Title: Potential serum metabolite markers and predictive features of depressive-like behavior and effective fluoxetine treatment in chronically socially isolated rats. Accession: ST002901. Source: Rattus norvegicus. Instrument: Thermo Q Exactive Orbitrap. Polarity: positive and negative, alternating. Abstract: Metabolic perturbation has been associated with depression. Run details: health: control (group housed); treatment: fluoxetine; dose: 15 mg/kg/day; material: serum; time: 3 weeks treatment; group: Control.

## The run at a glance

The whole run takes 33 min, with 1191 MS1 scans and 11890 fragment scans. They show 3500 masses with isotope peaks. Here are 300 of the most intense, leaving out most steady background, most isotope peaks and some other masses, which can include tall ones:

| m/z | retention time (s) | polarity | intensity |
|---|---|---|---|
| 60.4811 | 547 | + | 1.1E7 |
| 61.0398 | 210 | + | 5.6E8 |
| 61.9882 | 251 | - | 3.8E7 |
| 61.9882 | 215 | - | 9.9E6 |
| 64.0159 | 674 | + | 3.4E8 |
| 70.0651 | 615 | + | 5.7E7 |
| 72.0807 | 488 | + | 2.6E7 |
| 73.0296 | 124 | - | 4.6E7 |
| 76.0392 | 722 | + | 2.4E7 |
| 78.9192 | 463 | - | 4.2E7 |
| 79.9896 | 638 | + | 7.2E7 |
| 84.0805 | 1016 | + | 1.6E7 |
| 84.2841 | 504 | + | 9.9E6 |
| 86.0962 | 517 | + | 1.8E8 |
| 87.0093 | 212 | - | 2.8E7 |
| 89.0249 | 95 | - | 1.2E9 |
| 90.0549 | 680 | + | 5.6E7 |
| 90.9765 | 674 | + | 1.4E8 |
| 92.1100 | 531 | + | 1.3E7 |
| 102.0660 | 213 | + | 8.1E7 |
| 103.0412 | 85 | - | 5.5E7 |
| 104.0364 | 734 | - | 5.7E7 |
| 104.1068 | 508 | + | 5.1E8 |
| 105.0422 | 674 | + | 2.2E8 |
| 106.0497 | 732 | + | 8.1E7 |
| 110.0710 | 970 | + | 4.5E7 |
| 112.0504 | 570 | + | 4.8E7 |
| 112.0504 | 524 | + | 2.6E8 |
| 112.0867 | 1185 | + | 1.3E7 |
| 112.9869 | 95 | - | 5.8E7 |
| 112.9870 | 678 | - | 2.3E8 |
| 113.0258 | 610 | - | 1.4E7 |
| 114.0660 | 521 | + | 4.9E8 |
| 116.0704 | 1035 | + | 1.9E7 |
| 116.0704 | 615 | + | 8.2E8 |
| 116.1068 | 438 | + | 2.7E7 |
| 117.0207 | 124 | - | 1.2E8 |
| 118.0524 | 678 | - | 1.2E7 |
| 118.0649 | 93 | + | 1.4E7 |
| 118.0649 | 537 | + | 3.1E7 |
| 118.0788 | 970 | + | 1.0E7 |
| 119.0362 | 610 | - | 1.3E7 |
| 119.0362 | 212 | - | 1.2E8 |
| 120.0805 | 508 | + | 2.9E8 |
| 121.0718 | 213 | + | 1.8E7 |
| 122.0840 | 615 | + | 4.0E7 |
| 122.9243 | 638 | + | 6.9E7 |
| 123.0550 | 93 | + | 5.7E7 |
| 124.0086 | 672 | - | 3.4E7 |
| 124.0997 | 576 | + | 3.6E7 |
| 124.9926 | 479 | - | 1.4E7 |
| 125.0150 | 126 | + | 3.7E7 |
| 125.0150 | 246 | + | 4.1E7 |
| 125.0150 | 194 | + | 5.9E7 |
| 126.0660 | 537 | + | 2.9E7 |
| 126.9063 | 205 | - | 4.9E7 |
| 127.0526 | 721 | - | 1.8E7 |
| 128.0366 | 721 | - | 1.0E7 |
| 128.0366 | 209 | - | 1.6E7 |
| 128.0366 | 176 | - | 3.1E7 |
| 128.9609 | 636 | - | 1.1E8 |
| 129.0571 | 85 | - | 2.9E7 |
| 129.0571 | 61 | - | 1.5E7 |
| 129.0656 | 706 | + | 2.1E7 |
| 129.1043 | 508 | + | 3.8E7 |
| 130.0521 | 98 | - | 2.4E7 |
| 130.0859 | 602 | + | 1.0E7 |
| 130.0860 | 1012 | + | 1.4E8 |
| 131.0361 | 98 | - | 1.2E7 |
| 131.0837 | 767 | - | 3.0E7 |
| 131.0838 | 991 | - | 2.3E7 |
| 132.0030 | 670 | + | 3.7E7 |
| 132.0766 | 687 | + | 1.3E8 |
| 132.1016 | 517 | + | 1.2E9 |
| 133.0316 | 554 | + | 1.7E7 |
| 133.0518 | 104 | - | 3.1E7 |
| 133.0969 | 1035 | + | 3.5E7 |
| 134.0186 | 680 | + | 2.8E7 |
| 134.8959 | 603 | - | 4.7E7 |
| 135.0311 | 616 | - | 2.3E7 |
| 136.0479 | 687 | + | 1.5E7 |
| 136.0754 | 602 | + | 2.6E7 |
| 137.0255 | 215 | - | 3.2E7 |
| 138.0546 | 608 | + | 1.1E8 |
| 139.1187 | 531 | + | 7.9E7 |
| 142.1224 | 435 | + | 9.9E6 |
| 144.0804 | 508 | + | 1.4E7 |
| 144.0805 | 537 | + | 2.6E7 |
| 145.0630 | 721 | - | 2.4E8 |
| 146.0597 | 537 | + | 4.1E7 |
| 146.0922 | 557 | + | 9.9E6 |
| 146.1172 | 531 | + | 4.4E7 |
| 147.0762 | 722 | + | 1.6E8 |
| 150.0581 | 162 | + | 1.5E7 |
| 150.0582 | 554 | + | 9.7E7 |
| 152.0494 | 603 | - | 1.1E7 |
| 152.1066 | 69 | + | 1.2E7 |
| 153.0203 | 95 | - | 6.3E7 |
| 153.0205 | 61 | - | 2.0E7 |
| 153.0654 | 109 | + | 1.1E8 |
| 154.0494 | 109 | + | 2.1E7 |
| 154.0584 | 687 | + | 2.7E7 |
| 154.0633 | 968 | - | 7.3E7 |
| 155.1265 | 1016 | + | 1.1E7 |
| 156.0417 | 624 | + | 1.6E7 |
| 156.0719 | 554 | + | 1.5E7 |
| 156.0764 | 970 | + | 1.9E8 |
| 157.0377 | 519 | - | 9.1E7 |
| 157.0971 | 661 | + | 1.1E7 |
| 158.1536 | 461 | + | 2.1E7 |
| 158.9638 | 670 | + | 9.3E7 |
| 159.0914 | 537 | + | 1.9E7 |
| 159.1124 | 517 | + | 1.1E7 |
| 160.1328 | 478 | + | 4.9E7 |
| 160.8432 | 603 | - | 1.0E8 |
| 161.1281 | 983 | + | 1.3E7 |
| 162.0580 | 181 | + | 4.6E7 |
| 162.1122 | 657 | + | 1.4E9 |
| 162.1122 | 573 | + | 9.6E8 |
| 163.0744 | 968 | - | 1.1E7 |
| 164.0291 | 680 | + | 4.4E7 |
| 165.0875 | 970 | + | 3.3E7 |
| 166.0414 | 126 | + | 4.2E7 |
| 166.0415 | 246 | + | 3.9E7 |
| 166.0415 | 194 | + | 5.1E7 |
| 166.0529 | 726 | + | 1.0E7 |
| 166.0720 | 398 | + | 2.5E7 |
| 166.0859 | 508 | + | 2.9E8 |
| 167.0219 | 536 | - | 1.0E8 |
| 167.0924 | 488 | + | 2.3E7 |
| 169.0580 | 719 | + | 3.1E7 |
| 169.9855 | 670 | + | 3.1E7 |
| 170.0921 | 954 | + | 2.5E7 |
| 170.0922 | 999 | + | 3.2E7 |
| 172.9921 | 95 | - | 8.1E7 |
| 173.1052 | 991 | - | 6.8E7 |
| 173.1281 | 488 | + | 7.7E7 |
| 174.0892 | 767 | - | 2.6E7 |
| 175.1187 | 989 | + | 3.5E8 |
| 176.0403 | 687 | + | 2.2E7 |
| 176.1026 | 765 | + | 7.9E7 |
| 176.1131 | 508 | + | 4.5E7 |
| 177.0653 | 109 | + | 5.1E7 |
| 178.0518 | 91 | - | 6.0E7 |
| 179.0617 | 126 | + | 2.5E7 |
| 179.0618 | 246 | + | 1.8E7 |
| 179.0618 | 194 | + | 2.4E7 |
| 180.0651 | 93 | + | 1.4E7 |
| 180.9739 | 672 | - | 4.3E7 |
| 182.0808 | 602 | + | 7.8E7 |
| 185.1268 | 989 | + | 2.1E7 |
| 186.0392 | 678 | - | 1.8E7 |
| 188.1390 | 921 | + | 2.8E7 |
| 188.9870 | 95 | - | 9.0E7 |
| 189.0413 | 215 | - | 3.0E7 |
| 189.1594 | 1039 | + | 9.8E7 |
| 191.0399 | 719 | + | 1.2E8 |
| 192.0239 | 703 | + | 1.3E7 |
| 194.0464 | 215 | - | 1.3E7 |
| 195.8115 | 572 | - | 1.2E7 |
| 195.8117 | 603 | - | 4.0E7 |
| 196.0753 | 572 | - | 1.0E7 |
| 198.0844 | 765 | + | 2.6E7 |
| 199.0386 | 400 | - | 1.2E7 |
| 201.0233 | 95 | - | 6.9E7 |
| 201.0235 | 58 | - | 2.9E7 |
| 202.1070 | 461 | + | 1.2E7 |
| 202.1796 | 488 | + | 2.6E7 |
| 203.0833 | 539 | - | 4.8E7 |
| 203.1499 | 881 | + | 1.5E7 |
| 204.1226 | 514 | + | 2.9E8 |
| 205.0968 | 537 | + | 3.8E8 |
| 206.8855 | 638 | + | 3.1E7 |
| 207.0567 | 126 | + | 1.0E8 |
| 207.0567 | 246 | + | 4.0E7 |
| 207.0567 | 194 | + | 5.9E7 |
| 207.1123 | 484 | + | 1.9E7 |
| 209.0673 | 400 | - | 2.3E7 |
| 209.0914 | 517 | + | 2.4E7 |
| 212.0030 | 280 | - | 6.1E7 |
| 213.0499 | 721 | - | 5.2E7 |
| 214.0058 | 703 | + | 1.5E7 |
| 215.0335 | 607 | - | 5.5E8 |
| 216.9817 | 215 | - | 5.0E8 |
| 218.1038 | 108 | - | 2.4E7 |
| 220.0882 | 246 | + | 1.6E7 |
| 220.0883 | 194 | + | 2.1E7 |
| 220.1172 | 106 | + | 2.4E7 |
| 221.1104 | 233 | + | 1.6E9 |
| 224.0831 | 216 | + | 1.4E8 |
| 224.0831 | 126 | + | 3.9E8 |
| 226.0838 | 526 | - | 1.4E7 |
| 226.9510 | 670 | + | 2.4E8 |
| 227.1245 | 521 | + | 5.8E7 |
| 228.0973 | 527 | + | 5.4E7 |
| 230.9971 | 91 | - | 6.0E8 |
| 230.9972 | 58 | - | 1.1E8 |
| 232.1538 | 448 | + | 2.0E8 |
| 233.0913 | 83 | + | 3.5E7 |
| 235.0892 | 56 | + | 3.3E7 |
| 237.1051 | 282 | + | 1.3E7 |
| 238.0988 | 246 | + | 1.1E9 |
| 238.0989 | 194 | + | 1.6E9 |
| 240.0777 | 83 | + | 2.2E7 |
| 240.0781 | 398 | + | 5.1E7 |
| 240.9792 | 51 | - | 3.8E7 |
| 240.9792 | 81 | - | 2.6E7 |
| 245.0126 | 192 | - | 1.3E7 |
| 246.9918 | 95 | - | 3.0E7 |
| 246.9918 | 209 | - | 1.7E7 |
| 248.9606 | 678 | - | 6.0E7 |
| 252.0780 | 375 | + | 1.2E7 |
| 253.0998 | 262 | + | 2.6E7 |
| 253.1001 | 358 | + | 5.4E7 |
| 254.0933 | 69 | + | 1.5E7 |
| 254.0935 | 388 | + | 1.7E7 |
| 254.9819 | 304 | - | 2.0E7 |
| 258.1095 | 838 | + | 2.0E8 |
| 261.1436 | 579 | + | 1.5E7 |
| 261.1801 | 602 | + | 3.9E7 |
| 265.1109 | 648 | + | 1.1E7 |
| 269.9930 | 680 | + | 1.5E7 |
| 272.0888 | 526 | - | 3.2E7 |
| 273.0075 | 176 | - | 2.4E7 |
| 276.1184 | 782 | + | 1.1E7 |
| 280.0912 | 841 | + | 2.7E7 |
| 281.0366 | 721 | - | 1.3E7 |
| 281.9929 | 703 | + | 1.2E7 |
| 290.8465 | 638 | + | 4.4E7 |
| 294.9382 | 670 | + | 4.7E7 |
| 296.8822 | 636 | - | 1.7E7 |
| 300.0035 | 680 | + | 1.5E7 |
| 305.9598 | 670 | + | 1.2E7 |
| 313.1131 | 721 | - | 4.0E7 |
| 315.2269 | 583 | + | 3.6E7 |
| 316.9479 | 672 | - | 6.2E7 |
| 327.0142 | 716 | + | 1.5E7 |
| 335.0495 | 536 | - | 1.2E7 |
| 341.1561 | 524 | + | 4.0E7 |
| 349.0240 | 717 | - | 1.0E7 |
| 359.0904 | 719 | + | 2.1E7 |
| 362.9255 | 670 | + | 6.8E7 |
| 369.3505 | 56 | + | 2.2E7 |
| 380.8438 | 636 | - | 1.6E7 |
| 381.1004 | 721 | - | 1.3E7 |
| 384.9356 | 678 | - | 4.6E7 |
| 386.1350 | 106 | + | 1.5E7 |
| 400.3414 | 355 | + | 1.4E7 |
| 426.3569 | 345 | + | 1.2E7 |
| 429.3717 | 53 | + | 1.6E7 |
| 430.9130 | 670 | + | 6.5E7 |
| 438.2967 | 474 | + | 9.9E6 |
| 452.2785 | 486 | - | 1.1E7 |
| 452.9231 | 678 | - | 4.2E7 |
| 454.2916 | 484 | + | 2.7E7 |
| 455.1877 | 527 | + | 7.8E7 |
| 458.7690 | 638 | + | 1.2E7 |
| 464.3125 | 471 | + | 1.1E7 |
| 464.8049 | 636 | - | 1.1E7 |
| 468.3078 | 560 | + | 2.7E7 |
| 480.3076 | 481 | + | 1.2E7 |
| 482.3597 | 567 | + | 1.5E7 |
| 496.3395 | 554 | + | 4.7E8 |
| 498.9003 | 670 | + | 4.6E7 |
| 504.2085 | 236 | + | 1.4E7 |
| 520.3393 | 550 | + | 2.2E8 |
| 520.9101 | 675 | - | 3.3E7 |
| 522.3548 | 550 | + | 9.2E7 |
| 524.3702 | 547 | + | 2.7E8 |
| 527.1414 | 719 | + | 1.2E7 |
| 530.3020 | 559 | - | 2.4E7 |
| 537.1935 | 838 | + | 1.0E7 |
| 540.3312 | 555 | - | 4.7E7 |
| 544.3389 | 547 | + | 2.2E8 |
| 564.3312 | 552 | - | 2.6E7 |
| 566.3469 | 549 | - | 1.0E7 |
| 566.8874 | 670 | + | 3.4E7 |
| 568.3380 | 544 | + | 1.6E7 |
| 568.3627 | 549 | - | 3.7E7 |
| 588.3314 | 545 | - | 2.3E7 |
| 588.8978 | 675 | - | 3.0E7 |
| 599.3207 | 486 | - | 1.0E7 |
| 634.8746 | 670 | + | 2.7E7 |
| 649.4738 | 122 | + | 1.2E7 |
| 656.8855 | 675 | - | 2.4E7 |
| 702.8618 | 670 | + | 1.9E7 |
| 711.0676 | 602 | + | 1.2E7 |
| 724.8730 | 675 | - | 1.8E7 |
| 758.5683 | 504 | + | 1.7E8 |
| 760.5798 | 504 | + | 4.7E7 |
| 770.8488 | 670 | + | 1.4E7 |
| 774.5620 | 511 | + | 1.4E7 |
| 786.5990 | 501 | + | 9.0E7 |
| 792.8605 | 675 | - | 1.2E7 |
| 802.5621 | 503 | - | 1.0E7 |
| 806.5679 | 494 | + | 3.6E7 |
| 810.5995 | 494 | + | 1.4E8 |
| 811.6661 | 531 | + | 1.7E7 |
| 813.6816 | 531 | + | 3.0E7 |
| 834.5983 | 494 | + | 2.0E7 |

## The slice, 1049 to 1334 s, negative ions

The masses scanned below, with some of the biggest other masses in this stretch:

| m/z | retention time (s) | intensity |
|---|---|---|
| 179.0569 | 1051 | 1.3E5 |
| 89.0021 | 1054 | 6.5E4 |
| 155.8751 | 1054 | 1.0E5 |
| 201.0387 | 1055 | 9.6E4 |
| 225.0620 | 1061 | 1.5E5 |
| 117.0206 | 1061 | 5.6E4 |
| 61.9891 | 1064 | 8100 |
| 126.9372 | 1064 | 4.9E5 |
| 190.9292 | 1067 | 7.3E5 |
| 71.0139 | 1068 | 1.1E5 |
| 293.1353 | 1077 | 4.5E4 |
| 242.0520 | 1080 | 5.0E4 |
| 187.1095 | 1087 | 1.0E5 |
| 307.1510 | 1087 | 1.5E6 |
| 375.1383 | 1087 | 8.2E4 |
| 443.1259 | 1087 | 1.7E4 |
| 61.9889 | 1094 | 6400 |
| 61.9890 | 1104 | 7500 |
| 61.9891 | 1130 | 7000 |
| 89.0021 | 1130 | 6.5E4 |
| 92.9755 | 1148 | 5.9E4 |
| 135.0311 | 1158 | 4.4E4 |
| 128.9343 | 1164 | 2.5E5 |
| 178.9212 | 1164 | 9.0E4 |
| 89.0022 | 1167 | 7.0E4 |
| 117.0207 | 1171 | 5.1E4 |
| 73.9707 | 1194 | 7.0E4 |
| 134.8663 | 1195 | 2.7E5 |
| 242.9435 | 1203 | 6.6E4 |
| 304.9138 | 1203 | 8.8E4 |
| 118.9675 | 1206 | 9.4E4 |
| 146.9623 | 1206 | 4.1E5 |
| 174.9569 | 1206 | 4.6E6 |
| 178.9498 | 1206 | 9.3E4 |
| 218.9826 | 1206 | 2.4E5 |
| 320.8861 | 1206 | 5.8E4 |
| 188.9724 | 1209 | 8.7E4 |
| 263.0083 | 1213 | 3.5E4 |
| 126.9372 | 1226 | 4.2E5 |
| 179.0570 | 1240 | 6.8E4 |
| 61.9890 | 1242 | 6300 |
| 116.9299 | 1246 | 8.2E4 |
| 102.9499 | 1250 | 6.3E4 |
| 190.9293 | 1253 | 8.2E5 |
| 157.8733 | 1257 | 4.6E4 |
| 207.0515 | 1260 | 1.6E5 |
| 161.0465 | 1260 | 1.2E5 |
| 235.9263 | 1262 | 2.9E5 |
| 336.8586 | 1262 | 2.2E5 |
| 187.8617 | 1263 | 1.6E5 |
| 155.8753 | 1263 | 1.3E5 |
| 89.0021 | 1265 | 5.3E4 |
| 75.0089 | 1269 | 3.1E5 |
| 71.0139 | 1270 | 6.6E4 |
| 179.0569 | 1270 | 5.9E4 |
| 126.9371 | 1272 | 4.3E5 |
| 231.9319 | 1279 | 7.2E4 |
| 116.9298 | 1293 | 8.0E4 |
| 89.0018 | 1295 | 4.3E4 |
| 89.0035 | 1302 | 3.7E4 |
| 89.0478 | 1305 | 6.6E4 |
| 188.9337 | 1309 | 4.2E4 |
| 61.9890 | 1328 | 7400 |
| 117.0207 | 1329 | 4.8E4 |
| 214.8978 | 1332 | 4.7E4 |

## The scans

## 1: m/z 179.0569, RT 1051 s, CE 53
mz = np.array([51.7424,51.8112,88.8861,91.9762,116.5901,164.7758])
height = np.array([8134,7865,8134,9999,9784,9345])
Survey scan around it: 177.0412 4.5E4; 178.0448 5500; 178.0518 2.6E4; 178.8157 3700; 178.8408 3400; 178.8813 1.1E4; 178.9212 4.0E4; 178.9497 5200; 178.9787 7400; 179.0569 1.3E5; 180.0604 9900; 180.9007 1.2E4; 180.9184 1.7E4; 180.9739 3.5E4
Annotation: Ion formula probably C7H7N4O2-. A better scan would help confirm this. Much of the strong signal is not assigned to this ion.

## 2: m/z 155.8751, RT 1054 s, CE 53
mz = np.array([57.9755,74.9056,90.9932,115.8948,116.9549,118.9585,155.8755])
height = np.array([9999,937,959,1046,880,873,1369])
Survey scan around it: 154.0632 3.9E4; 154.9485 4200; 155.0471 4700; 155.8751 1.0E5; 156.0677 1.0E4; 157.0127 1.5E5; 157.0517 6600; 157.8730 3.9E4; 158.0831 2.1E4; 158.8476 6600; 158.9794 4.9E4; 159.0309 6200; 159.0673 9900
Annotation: Likely inorganic or metal-containing ion. (p = 0.65)

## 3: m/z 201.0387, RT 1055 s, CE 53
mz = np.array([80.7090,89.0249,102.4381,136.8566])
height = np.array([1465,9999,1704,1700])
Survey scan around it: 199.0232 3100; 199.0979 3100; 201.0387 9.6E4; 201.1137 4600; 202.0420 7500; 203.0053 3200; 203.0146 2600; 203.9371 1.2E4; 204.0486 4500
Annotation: Ion formula probably C7H6N4NaO2-. This ion alone may not settle the call. (p = 0.75)

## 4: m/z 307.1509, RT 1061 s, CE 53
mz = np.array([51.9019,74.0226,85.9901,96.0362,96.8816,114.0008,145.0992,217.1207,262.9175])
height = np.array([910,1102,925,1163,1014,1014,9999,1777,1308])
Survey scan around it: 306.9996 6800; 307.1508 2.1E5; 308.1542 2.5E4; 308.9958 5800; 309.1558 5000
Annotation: Tentatively fructosyl-lysine, NC(CCCCNCC(=O)C(O)C(O)C(O)CO)C(=O)O (C12H24N2O7, [M-H]-). (p = 0.56). Class: Carboxylic acids and derivatives.
Candidates for C12H24N2O7 [M-H]-, with the chance of each:
  0.56 fructosyl-lysine, NC(CCCCNCC(=O)C(O)C(O)C(O)CO)C(=O)O
  0.09 NCCCCC(NC1OC(CO)C(O)C(O)C1O)C(=O)O
  0.04 e-Fructoselysine, NC(CCCCNCC1(O)OC(CO)C(O)C1O)C(=O)O
  0.31 other
Assigned peaks:
  m/z 145.0992 C6H13N2O2-
  m/z 217.1207 C9H17N2O4- (loss of C3H6O3)

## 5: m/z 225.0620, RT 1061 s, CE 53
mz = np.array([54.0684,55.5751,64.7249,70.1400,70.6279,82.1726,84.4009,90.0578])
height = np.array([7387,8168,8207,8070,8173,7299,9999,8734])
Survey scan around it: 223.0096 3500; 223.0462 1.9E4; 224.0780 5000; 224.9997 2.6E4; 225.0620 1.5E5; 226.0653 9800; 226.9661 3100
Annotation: Ion formula probably C8H9N4O4-. This ion alone may not settle the call. Much of the strong signal is not assigned to this ion.

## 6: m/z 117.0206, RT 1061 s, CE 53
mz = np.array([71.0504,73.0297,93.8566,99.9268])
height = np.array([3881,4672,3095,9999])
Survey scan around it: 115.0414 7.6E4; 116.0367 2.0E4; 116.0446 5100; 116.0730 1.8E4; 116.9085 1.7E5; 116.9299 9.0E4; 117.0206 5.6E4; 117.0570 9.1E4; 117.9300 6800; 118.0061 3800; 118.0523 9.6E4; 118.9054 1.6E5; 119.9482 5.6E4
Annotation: Ion formula probably C5HN4-. This ion alone may not settle the call. Much of the strong signal is not assigned to this ion. The spectrum may be mixed.

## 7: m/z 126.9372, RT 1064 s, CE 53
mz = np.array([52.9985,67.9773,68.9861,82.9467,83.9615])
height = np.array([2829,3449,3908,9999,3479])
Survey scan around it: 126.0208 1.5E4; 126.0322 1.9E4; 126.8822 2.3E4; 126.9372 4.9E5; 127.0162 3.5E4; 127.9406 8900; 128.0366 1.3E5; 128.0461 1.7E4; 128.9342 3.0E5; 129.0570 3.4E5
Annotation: Likely inorganic or metal-containing ion. (p = 0.65)

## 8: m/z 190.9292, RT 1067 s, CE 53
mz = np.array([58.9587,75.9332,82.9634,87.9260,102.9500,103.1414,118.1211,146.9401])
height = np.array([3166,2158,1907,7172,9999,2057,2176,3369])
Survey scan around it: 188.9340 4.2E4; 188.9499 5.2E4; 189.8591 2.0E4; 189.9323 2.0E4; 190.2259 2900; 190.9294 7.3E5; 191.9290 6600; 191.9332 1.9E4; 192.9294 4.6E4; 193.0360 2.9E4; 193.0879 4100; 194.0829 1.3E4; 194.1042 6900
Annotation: Likely inorganic or metal-containing ion. (p = 0.80)

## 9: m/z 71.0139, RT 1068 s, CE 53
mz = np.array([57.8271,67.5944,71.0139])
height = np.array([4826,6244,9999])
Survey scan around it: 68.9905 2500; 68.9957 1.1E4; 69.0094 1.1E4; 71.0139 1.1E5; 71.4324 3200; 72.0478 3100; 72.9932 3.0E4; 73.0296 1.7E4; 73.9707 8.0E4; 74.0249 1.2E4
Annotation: Ion formula probably C3H3O2-. This ion alone may not settle the call. Much of the strong signal is not assigned to this ion.

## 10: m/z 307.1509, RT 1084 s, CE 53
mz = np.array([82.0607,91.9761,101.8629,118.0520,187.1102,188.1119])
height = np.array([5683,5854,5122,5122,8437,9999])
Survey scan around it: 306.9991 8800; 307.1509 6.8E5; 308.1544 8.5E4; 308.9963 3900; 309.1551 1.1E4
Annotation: Ion formula C12H23N2O7-; adduct and structure open. A better scan would help confirm this. Much of the strong signal is not assigned to this ion.

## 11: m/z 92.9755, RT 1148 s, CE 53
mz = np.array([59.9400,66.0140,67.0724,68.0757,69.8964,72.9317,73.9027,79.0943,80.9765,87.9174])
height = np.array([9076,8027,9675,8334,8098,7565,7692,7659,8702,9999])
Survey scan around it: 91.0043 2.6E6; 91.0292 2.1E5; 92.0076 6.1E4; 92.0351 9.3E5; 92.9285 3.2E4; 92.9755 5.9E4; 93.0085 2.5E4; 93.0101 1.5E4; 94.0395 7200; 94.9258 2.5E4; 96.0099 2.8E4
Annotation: Likely inorganic or metal-containing ion. (p = 0.65) The spectrum may be mixed.

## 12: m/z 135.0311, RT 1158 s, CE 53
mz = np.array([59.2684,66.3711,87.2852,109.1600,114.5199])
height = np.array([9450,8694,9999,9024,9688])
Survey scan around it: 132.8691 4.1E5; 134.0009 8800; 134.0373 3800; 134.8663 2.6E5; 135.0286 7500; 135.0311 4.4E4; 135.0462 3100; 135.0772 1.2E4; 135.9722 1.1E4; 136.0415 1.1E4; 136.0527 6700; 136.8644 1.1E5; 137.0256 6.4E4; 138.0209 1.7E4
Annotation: Ion formula probably C5H3N4O-. A better scan would help confirm this. The spectrum may be mixed.

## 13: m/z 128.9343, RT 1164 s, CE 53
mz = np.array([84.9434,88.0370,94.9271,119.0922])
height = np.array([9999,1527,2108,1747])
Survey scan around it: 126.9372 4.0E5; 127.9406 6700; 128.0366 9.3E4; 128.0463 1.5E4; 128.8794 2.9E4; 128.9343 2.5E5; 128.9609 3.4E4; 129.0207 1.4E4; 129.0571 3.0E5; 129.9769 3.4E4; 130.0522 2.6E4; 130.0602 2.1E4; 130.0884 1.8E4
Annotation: Likely inorganic or metal-containing ion. (p = 0.65) The spectrum may be mixed.

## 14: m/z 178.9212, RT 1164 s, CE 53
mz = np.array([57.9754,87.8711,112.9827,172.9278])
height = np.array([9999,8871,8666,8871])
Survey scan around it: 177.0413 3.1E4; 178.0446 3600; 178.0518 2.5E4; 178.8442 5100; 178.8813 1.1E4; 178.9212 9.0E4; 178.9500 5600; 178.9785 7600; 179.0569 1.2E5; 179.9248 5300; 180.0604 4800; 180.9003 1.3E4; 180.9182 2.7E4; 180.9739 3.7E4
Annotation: Likely inorganic or metal-containing ion. (p = 0.65) The spectrum may be mixed.

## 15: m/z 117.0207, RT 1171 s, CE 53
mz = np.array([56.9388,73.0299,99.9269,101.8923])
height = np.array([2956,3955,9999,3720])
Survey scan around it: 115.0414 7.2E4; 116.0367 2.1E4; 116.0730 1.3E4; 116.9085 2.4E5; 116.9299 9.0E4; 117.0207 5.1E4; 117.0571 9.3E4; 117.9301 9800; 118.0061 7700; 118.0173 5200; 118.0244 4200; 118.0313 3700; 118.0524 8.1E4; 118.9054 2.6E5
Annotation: Likely inorganic or metal-containing ion. (p = 0.65) The spectrum may be mixed.

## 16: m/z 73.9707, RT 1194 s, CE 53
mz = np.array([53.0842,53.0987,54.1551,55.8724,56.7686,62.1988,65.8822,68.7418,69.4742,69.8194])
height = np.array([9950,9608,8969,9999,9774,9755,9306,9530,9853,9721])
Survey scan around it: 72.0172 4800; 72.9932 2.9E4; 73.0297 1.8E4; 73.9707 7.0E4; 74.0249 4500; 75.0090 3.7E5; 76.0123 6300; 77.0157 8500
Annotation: Likely inorganic or metal-containing ion. (p = 0.65)

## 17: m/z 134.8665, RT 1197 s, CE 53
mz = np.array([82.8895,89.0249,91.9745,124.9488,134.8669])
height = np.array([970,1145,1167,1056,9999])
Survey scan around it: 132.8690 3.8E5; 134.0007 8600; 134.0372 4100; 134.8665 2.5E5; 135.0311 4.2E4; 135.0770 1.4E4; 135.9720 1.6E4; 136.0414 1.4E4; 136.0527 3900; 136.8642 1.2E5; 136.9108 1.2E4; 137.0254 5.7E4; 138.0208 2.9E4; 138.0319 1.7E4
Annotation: Likely inorganic or metal-containing ion. (p = 0.65)

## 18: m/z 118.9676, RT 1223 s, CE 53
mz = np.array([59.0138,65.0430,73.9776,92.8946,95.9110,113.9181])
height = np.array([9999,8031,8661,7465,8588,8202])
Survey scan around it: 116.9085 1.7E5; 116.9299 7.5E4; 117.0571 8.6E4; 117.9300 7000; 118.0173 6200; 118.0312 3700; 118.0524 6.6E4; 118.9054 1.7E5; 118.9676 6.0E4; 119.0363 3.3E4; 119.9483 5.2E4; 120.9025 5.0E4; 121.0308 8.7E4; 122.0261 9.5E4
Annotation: Likely inorganic or metal-containing ion. (p = 0.65) The spectrum may be mixed.

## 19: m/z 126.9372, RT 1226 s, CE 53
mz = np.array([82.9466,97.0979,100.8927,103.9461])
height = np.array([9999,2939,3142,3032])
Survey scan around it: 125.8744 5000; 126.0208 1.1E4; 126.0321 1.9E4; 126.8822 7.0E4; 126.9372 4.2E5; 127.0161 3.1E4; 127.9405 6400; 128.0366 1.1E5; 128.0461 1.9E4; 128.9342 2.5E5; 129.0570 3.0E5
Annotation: Likely inorganic or metal-containing ion. (p = 0.65)

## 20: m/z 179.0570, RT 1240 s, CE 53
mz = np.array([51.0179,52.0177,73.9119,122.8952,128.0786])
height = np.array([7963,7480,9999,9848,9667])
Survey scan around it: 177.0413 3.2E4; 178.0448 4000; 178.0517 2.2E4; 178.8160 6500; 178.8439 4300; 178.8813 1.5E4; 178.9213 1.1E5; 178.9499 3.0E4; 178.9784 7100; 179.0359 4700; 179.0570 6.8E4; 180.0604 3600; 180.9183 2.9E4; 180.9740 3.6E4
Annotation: Ion formula probably C7H7N4O2-. Much of the strong signal is not assigned to this ion. The spectrum may be mixed.

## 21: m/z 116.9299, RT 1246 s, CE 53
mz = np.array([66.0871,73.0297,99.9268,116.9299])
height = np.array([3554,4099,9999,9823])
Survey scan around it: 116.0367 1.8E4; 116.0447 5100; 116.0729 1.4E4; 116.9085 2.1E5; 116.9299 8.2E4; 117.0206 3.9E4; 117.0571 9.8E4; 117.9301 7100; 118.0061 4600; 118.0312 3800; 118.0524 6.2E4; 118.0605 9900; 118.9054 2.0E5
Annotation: Likely inorganic or metal-containing ion. A better scan would help confirm this. (p = 0.78) The spectrum may be mixed.

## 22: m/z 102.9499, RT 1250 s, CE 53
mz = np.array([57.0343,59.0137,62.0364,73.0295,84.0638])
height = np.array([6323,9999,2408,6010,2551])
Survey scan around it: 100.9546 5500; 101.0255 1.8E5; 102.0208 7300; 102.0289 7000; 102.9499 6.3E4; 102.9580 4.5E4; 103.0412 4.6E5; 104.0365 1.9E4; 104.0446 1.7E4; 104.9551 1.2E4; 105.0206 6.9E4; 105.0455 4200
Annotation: No confident match or formula. The spectrum may be mixed.

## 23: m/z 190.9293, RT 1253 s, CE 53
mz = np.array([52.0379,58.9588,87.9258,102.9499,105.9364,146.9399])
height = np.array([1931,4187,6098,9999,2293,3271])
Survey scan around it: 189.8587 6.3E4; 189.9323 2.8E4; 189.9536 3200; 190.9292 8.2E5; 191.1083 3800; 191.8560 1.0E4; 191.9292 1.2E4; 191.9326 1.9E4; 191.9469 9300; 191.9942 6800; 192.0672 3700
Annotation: Likely inorganic or metal-containing ion. (p = 0.80)

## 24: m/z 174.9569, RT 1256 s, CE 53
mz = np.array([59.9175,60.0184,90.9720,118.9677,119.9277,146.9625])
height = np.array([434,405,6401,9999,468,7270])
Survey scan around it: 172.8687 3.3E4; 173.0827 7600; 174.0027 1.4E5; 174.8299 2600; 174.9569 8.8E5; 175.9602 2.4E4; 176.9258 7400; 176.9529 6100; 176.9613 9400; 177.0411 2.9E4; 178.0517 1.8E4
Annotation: Reads as calcium adduct ion (CaC3H3O6-). (p = 0.89)

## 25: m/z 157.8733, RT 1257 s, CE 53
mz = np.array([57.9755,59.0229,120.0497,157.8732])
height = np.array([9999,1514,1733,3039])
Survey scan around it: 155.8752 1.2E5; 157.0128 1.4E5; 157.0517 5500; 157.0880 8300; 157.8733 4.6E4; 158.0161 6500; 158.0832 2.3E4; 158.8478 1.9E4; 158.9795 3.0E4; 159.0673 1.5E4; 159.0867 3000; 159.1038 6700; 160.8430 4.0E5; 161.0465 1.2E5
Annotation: Likely inorganic or metal-containing ion. A better scan would help confirm this. (p = 0.78)

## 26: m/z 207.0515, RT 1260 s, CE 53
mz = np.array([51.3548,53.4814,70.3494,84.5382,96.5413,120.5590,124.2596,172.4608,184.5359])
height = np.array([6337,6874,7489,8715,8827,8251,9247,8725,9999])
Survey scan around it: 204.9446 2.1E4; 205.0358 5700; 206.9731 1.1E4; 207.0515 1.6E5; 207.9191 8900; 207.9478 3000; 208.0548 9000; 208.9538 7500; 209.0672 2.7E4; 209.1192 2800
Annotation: Ion formula probably C8H7N4O3-. This ion alone may not settle the call. Much of the strong signal is not assigned to this ion.

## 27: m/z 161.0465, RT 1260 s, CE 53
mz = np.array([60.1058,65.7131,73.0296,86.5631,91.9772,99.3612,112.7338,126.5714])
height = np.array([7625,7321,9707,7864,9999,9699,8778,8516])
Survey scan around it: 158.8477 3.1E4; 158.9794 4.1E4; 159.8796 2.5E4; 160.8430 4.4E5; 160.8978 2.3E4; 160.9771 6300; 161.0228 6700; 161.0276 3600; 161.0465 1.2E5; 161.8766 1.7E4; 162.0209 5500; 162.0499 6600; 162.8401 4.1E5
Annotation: Ion formula probably C7H5N4O-. A better scan would help confirm this. The spectrum may be mixed.

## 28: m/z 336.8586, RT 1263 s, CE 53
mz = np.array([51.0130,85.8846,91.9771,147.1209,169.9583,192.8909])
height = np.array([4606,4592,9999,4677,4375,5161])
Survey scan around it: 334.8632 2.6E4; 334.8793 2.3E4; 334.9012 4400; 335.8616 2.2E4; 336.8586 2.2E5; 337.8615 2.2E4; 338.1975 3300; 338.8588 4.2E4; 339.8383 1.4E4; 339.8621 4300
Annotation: Likely inorganic or metal-containing ion. (p = 0.65)

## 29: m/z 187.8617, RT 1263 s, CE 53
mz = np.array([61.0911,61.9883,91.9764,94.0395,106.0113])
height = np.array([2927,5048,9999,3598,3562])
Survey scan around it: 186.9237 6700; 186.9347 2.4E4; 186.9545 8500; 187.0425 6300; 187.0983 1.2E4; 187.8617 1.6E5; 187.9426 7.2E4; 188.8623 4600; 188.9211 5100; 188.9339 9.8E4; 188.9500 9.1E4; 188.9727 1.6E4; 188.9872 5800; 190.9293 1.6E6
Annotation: Likely inorganic or metal-containing ion. A better scan would help confirm this. (p = 0.78)

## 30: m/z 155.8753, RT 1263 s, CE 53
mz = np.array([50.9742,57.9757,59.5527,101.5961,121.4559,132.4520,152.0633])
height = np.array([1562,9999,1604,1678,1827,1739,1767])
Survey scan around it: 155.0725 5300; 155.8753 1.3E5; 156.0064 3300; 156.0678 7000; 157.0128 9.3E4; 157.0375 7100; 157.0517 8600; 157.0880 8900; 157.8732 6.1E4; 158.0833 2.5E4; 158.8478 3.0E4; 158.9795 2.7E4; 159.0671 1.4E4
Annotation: Likely inorganic or metal-containing ion. (p = 0.80)

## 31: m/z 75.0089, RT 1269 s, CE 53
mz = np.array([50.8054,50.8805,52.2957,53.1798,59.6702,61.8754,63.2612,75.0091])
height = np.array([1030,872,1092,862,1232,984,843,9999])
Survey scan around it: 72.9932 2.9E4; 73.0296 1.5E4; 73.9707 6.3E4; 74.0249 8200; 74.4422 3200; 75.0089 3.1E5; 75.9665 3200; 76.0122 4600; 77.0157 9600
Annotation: Ion formula probably C2H3O3-. A better scan would help confirm this.

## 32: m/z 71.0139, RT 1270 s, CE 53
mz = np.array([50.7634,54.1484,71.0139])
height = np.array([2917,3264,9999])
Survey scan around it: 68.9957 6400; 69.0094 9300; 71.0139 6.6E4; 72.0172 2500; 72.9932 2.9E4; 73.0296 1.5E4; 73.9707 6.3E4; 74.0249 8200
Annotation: Ion formula probably C3H3O2-. This ion alone may not settle the call.

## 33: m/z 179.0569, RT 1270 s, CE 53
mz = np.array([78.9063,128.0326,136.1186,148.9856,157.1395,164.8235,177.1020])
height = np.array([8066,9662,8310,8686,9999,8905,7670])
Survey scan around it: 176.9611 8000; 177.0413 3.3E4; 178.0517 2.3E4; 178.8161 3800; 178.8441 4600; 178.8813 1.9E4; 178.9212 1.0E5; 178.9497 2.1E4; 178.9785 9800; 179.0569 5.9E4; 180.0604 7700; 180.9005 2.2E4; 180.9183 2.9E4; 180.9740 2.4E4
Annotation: Ion formula probably C7H7N4O2-. This ion alone may not settle the call. Much of the strong signal is not assigned to this ion. The spectrum may be mixed.

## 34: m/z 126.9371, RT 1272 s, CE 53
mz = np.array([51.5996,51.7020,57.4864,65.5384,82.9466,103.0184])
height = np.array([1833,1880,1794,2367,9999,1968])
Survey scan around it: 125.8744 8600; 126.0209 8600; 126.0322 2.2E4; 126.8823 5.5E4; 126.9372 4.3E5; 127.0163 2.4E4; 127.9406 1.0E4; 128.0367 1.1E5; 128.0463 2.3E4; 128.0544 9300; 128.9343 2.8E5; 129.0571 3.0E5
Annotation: Likely inorganic or metal-containing ion. A better scan would help confirm this. (p = 0.78)

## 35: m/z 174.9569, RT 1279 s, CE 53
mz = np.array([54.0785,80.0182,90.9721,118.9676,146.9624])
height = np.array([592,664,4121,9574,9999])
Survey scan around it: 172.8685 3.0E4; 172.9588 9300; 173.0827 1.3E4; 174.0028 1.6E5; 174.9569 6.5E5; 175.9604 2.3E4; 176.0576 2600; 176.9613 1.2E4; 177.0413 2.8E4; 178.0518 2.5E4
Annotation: Reads as calcium adduct ion (CaC3H3O6-). (p = 0.89)

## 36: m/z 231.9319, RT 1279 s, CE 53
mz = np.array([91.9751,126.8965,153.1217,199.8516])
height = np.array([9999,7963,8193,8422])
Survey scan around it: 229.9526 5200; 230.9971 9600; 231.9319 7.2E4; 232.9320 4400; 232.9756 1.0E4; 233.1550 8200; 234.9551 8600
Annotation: Likely inorganic or metal-containing ion. (p = 0.65)

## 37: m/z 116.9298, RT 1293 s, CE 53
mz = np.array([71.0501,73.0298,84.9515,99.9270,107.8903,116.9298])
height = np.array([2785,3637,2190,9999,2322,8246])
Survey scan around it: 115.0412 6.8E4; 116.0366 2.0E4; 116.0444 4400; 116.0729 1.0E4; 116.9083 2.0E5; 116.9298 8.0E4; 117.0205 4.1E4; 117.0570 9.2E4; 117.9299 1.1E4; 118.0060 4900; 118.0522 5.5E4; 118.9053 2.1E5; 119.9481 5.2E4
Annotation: Likely inorganic or metal-containing ion. (p = 0.65) The spectrum may be mixed.

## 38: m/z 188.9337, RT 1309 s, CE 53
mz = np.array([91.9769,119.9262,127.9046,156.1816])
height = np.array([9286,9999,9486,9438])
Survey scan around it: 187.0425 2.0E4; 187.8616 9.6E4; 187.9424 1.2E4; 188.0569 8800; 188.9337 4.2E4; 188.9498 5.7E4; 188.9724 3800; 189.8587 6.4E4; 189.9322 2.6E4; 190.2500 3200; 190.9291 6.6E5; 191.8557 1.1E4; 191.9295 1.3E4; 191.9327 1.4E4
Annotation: Likely inorganic or metal-containing ion. (p = 0.65) The spectrum may be mixed.

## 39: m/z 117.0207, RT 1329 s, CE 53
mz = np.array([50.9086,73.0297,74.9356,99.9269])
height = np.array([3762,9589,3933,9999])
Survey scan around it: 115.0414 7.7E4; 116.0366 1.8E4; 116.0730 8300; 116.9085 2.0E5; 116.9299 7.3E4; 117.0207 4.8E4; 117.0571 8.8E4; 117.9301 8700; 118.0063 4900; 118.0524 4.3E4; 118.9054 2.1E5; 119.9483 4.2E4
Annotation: Likely inorganic or metal-containing ion. (p = 0.65) The spectrum may be mixed.

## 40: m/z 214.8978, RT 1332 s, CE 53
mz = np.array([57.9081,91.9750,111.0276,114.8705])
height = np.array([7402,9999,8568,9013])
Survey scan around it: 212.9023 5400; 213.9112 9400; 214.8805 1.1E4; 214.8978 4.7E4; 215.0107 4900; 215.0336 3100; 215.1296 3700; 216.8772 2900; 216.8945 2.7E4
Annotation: Likely inorganic or metal-containing ion. (p = 0.65)

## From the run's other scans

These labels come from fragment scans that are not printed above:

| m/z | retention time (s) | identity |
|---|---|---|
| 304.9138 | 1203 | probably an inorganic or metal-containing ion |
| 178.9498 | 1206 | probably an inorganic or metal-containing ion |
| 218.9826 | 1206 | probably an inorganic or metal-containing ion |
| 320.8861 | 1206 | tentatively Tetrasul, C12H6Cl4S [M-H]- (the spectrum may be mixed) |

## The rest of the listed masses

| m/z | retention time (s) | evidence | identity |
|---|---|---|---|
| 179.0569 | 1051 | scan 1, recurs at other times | tentatively C7H7N4O2- (the spectrum may be mixed) (perhaps background, or a peak's tail) |
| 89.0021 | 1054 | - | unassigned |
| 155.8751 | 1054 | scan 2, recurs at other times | probably an inorganic or metal-containing ion (perhaps background, or a peak's tail) |
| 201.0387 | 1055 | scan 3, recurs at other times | tentatively C7H6N4NaO2- (perhaps background, or a peak's tail) |
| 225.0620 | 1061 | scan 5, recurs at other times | tentatively C8H9N4O4- (the spectrum may be mixed) (perhaps background, or a peak's tail) |
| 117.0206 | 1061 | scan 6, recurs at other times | tentatively C5HN4- (the spectrum may be mixed) (perhaps background, or a peak's tail) |
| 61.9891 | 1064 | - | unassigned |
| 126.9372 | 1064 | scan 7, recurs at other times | probably an inorganic or metal-containing ion (perhaps background, or a peak's tail) |
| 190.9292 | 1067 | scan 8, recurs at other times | probably an inorganic or metal-containing ion (perhaps background, or a peak's tail) |
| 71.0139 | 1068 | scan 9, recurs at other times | tentatively C3H3O2- (the spectrum may be mixed) (perhaps background, or a peak's tail) |
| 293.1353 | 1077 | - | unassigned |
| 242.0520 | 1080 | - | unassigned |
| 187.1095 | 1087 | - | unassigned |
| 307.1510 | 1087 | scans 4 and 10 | tentatively fructosyl-lysine, C12H24N2O7 [M-H]- |
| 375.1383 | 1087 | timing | probably [M-H+HCOONa]- of the molecule that gives 307.1510 (tentatively fructosyl-lysine) |
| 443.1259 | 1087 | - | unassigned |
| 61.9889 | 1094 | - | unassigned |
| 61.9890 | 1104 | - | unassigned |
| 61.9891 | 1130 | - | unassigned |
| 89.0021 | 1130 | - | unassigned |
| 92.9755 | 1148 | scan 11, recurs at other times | probably an inorganic or metal-containing ion (perhaps background, or a peak's tail) |
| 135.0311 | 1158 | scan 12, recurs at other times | tentatively C5H3N4O- (the spectrum may be mixed) (perhaps background, or a peak's tail) |
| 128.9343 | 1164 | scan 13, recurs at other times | probably an inorganic or metal-containing ion (perhaps background, or a peak's tail) |
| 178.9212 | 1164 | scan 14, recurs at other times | probably an inorganic or metal-containing ion (perhaps background, or a peak's tail) |
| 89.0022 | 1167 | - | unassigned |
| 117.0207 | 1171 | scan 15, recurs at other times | probably an inorganic or metal-containing ion (perhaps background, or a peak's tail) |
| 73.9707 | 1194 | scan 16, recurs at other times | probably an inorganic or metal-containing ion (perhaps background, or a peak's tail) |
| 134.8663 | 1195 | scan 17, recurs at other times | probably an inorganic or metal-containing ion (perhaps background, or a peak's tail) |
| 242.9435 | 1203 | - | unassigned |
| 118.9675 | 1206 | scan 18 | probably an inorganic or metal-containing ion |
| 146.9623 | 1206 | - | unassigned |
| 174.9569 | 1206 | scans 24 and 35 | probably a calcium adduct ion |
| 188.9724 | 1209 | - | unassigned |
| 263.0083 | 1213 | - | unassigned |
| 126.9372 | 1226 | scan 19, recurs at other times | probably an inorganic or metal-containing ion (perhaps background, or a peak's tail) |
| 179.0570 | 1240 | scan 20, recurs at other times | tentatively C7H7N4O2- (the spectrum may be mixed) (perhaps background, or a peak's tail) |
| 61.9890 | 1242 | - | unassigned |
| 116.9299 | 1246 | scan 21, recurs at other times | probably an inorganic or metal-containing ion (perhaps background, or a peak's tail) |
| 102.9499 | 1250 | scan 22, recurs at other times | unassigned (perhaps background, or a peak's tail) |
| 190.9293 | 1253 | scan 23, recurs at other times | probably an inorganic or metal-containing ion (perhaps background, or a peak's tail) |
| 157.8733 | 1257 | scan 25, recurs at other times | probably an inorganic or metal-containing ion (perhaps background, or a peak's tail) |
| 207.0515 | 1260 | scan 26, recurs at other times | tentatively C8H7N4O3- (the spectrum may be mixed) (perhaps background, or a peak's tail) |
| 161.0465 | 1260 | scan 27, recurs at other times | tentatively C7H5N4O- (the spectrum may be mixed) (perhaps background, or a peak's tail) |
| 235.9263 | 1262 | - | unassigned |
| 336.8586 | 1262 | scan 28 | probably an inorganic or metal-containing ion |
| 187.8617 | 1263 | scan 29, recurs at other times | probably an inorganic or metal-containing ion (perhaps background, or a peak's tail) |
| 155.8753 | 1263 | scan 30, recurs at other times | probably an inorganic or metal-containing ion (perhaps background, or a peak's tail) |
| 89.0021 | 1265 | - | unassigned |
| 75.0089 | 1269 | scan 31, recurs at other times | tentatively C2H3O3- (perhaps background, or a peak's tail) |
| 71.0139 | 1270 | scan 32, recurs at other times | tentatively C3H3O2- (perhaps background, or a peak's tail) |
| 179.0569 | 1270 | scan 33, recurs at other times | tentatively C7H7N4O2- (the spectrum may be mixed) (perhaps background, or a peak's tail) |
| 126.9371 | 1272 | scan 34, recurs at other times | probably an inorganic or metal-containing ion (perhaps background, or a peak's tail) |
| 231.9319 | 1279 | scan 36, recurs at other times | probably an inorganic or metal-containing ion (perhaps background, or a peak's tail) |
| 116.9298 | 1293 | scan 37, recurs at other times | probably an inorganic or metal-containing ion (perhaps background, or a peak's tail) |
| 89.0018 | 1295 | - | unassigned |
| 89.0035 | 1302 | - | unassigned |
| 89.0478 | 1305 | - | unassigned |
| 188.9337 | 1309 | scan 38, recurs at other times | probably an inorganic or metal-containing ion (perhaps background, or a peak's tail) |
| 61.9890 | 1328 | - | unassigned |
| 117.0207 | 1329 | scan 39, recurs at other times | probably an inorganic or metal-containing ion (perhaps background, or a peak's tail) |
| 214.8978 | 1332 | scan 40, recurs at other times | probably an inorganic or metal-containing ion (perhaps background, or a peak's tail) |

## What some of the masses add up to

- At 1087 s, 2 masses probably come from one molecule, tentatively fructosyl-lysine (C12H24N2O7): 307.1510 [M-H]- and 375.1383 [M-H+HCOONa]-.